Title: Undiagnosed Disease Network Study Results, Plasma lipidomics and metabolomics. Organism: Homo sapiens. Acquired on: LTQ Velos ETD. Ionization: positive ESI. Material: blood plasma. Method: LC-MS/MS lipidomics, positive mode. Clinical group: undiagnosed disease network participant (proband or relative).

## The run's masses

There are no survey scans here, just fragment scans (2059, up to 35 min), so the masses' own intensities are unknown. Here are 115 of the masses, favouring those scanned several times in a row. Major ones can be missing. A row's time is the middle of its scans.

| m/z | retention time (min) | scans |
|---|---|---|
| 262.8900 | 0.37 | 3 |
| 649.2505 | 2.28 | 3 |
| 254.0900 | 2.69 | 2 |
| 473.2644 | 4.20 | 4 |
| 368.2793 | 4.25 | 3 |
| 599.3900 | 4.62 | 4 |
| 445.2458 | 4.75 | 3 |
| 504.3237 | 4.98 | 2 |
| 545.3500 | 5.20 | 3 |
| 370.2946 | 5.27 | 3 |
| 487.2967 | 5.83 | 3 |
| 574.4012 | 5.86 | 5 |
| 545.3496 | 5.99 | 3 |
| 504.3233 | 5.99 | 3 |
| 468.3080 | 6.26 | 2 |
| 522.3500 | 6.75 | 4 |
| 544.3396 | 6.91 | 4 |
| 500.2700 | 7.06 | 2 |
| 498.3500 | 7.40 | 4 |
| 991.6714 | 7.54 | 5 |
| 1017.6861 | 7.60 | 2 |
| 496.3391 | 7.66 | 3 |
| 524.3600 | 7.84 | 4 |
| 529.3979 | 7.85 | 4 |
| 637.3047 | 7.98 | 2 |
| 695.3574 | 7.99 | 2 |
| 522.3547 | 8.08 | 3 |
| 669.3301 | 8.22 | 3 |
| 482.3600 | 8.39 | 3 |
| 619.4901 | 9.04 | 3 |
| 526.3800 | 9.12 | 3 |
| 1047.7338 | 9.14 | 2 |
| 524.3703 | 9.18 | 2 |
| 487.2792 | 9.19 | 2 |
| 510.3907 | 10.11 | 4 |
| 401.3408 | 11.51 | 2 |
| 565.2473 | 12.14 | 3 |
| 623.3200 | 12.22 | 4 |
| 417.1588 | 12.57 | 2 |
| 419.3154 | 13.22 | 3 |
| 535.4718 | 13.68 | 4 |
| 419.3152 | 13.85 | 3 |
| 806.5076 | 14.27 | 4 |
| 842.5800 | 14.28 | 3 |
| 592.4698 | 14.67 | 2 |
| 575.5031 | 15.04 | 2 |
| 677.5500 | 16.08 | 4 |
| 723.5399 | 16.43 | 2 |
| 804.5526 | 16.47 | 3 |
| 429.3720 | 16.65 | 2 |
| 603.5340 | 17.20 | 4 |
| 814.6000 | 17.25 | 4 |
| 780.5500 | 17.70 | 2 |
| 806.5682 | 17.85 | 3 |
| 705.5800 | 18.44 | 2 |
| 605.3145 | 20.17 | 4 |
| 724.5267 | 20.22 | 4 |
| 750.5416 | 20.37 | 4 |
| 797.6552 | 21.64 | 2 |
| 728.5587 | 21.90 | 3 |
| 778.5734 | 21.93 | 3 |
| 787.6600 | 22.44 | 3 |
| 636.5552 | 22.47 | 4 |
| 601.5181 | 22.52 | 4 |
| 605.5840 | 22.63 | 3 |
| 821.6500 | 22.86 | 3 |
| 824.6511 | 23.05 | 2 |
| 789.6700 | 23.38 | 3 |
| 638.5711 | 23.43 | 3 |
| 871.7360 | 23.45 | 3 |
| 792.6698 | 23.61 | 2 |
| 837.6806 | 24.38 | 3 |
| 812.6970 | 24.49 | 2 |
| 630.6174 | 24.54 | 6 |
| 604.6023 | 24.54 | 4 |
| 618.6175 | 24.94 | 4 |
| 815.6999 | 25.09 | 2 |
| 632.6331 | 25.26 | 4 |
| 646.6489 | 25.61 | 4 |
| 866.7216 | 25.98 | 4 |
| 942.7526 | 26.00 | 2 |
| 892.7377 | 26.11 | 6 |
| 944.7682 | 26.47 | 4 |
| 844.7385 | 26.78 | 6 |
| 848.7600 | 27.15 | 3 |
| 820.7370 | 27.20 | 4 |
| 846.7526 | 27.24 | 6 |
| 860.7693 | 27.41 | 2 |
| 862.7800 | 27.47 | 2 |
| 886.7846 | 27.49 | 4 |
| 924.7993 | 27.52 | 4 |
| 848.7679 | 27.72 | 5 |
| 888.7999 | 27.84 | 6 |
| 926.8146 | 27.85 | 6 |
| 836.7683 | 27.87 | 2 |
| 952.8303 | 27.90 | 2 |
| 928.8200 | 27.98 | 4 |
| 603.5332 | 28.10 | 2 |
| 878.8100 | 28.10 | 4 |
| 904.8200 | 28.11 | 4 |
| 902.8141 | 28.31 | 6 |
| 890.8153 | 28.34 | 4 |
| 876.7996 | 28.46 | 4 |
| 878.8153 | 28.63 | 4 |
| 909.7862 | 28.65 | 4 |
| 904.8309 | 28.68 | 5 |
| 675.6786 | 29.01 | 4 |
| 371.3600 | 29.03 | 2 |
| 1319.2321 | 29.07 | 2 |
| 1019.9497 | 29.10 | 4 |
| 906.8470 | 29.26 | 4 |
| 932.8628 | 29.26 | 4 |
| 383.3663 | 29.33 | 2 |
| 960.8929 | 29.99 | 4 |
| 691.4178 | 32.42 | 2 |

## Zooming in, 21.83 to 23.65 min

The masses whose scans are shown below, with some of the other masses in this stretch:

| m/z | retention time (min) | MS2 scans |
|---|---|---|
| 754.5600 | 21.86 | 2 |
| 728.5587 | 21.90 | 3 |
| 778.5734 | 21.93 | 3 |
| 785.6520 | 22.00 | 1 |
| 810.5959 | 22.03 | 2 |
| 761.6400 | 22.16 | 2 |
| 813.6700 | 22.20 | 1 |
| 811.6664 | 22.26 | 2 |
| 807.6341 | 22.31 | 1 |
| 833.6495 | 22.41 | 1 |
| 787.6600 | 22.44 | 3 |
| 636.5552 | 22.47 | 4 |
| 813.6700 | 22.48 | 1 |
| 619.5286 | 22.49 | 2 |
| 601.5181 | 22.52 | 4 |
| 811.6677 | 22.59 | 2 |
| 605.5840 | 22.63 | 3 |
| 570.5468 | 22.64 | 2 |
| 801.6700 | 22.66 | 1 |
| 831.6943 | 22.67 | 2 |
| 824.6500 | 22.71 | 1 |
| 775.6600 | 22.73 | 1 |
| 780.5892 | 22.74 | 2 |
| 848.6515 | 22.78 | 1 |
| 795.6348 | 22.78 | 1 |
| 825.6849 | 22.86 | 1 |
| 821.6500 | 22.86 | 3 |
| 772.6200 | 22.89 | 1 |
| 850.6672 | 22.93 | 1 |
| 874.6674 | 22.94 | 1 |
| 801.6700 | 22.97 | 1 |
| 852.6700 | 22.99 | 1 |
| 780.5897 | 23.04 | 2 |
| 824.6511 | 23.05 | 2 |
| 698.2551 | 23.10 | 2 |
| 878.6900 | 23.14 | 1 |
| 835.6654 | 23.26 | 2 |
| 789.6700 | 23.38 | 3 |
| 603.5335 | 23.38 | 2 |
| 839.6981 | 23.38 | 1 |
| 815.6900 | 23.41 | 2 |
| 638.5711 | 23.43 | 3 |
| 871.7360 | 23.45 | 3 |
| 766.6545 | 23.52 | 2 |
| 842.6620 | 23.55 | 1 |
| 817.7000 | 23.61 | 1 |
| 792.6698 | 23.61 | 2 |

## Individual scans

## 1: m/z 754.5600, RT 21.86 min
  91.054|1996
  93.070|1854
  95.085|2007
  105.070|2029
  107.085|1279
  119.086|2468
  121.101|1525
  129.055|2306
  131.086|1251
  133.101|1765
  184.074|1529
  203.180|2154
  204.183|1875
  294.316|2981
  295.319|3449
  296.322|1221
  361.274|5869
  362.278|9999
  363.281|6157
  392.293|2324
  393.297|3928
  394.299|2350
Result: Small ions: 133.101 C10H13+, 131.086 C10H11+, 129.055 C6H9O3+, 121.101 C9H13+, 119.086 C9H11+, 107.085 C8H11+, 105.070 C8H9+, 95.085 C7H11+, 93.070 C7H9+, 91.054 C7H7+. Commonly read as 91.054 (benzyl or tropylium), though other structures fit.

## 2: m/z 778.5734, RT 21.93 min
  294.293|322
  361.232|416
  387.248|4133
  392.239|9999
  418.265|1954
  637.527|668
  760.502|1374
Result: Ion formula probably C45H81NO7P+. A better scan would help confirm this.

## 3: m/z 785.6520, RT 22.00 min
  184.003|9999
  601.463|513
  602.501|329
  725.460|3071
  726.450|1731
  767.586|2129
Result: Ion formula probably C45H90N2O6P+. A better scan would help confirm this.

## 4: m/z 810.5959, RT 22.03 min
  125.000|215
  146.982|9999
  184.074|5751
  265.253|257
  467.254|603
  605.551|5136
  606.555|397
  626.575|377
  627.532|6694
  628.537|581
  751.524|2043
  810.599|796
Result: The ion is C44H86NNaO8P+. A better scan would help confirm this. (p = 0.92).
Peak formulas, by exact mass: 146.982: C2H5NaO4P+; 467.254: C23H41NaO6P+; 605.551: C39H73O4+; 627.532: C39H72NaO4+; 751.524: C41H77NaO8P+ loss of C3H9N; 810.599: C44H86NNaO8P+ precursor

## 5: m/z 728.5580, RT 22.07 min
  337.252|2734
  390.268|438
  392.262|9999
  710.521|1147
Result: Likely the lipid PE 36:1 (C41H80NO8P, [M+H-H2O]+). A better scan would help confirm this. (p = 0.76).
Peak formulas, by exact mass: 337.252: C24H33O+

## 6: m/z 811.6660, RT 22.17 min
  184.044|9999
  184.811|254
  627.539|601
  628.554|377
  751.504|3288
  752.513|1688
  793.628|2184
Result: A weak lead: SM 42:3;O2, C47H91N2O6P, [M+H]+. A better scan would help confirm this. (p = 0.67)

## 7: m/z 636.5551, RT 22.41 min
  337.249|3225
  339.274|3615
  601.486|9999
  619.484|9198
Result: Ion formula probably C39H74NO5+. A better scan would help confirm this. Much of the strong signal is not assigned to this ion.

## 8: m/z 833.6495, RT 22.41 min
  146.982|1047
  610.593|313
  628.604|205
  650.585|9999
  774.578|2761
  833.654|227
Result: Likely the lipid SM 42:3;O2 (C47H91N2O6P, [M+Na]+). (p = 0.82).
Peak formulas, by exact mass: 146.982: C2H5NaO4P+; 774.578: C44H82NNaO6P+ loss of C3H9N; 833.654: C47H91N2NaO6P+ precursor

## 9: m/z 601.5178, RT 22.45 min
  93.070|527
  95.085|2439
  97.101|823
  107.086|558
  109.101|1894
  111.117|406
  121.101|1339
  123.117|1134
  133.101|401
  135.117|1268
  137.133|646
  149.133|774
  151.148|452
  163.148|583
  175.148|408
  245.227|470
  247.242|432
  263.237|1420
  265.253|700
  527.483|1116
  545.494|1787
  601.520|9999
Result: Ion formula probably C39H69O4+. (p = 0.85).
Peak formulas, by exact mass: 93.070: C7H9+; 95.085: C7H11+; 97.101: C7H13+; 107.086: C8H11+; 109.101: C8H13+; 111.117: C8H15+; 121.101: C9H13+; 123.117: C9H15+; 133.101: C10H13+; 135.117: C10H15+; 137.133: C10H17+; 149.133: C11H17+; 151.148: C11H19+; 163.148: C12H19+; 175.148: C13H19+; 245.227: C18H29+; 247.242: C18H31+; 263.237: C18H31O+; 265.253: C18H33O+; 527.483: C36H63O2+ loss of C3H6O2; 545.494: C36H65O3+ loss of C3H4O; 601.520: C39H69O4+ precursor

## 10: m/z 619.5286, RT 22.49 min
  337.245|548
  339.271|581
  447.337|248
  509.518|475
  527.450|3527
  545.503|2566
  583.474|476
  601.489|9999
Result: The ion is C39H71O5+. A better scan would help confirm this. Much of the strong signal is not assigned to this ion.

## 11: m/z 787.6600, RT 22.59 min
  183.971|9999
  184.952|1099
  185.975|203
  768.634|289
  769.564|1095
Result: Ion formula probably C45H90N2O6P+. The selected precursor is its M+2 isotope peak.

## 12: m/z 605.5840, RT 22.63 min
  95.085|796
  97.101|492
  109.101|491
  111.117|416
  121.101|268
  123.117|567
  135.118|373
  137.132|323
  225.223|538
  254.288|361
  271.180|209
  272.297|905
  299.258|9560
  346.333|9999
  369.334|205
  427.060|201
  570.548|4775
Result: Likely inorganic or metal-containing ion. A better scan would help confirm this. (p = 0.78)

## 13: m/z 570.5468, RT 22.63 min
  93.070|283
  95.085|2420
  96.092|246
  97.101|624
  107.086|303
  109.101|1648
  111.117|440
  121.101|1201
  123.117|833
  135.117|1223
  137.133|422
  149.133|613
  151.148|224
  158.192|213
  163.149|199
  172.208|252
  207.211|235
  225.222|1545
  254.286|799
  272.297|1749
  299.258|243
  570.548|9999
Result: Small ions: 163.149 C12H19+, 151.148 C11H19+, 149.133 C11H17+, 137.133 C10H17+, 135.117 C10H15+, 123.117 C9H15+, 121.101 C9H13+, 111.117 C8H15+, 109.101 C8H13+, 107.086 C8H11+, 97.101 C7H13+, 95.085 C7H11+, 93.070 C7H9+.

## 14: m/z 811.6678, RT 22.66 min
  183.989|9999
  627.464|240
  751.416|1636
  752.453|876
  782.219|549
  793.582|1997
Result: A weak lead: SM 42:3;O2, C47H91N2O6P, [M+H]+. A better scan would help confirm this. (p = 0.64)

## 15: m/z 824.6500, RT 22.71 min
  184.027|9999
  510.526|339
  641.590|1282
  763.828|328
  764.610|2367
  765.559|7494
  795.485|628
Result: Ion formula probably C48H91NO7P+.

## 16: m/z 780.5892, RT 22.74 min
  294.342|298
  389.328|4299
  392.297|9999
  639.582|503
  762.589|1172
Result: Ion formula probably C45H83NO7P+. A better scan would help confirm this. (p = 0.78).
Peak formulas, by exact mass: 392.297: C27H38NO+; 639.582: C40H80O3P+

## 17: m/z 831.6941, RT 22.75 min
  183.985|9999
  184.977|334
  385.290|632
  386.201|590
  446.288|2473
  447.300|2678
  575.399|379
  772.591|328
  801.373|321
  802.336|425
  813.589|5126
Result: Ion formula probably C47H96N2O7P+. A better scan would help confirm this. Much of the strong signal is not assigned to this ion.

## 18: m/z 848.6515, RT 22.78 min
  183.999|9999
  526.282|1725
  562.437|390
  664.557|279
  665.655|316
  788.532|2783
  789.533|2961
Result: Ion formula probably C50H91NO7P+. A better scan would help confirm this.

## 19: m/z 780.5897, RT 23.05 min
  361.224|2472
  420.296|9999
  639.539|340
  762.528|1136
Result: Ion formula probably C45H83NO7P+.

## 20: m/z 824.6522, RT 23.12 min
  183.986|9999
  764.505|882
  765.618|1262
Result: Ion formula probably C48H91NO7P+. A better scan would help confirm this.

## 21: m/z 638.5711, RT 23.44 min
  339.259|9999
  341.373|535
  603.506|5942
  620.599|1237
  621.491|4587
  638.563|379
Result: The ion is C39H76NO5+. A better scan would help confirm this. Much of the strong signal is not assigned to this ion.

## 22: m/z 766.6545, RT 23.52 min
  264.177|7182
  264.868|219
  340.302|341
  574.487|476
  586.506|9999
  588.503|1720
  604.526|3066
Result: C46H88NO7+; most likely C46H89NO8 as [M+H-H2O]+. No structure assigned. A better scan would help confirm this. (p = 0.92).
Peak formulas, by exact mass: 586.506: C34H68NO6+

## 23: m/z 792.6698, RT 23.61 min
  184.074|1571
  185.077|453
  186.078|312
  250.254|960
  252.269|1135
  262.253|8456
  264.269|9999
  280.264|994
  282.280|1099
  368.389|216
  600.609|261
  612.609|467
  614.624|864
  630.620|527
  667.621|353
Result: A weak lead: HexCer 42:2;O2, C48H91NO8, [M+H-H2O]+. (p = 0.60).
Peak formulas, by exact mass: 250.254: C17H32N+; 252.269: C17H34N+; 262.253: C18H32N+; 264.269: C18H34N+; 280.264: C18H34NO+; 282.280: C18H36NO+; 612.609: C42H78NO+; 614.624: C42H80NO+; 630.620: C42H80NO2+

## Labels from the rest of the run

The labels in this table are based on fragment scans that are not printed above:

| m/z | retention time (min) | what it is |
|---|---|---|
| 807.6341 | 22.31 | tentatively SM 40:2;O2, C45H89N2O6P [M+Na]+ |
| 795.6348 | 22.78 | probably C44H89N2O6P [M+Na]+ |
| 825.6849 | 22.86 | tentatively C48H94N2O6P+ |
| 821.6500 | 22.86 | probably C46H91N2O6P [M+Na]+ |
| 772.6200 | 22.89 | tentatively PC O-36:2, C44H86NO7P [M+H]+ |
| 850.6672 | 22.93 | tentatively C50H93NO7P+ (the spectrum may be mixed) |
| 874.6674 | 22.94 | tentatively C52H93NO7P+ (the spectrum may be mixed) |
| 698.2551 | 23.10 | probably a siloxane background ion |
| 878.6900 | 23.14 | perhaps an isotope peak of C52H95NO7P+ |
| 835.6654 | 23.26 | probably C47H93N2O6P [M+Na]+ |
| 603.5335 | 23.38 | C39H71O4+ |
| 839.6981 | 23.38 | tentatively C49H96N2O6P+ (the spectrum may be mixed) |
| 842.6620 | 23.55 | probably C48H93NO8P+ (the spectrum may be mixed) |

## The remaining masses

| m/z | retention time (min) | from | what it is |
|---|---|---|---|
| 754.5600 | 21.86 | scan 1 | unlabelled |
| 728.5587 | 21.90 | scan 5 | likely PE 36:1, C41H80NO8P [M+H-H2O]+ |
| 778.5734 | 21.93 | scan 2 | tentatively C45H81NO7P+ |
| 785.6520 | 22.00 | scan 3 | tentatively C45H90N2O6P+ |
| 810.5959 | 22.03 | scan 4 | probably C44H86NNaO8P+ |
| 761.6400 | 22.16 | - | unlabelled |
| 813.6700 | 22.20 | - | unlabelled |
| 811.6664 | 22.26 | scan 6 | tentatively SM 42:3;O2, C47H91N2O6P [M+H]+ |
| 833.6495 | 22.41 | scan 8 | likely SM 42:3;O2, C47H91N2O6P [M+Na]+ |
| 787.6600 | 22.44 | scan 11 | perhaps an isotope peak of C45H90N2O6P+ |
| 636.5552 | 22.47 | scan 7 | tentatively C39H74NO5+ (the spectrum may be mixed) |
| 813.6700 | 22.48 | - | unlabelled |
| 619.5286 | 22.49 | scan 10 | probably C39H71O5+ (the spectrum may be mixed) |
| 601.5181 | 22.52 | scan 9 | tentatively C39H69O4+ |
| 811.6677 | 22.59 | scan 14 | tentatively SM 42:3;O2, C47H91N2O6P [M+H]+ |
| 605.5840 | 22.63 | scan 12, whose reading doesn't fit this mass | unlabelled |
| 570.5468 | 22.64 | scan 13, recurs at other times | unlabelled (perhaps background, or a peak's tail) |
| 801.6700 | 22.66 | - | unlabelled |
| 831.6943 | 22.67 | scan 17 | tentatively C47H96N2O7P+ (the spectrum may be mixed) |
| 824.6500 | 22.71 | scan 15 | tentatively C48H91NO7P+ |
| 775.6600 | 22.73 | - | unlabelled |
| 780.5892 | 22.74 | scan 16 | tentatively C45H83NO7P+ |
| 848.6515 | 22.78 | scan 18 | tentatively C50H91NO7P+ |
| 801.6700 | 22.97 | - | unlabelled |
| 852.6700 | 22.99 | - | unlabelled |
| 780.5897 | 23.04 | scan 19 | tentatively C45H83NO7P+ |
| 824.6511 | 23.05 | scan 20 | tentatively C48H91NO7P+ |
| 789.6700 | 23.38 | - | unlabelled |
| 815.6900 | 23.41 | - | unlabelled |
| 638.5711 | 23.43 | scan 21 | probably C39H76NO5+ (the spectrum may be mixed) |
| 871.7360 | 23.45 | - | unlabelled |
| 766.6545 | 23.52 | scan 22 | probably C46H89NO8 [M+H-H2O]+ |
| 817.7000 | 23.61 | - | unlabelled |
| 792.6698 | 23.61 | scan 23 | tentatively HexCer 42:2;O2, C48H91NO8 [M+H-H2O]+ |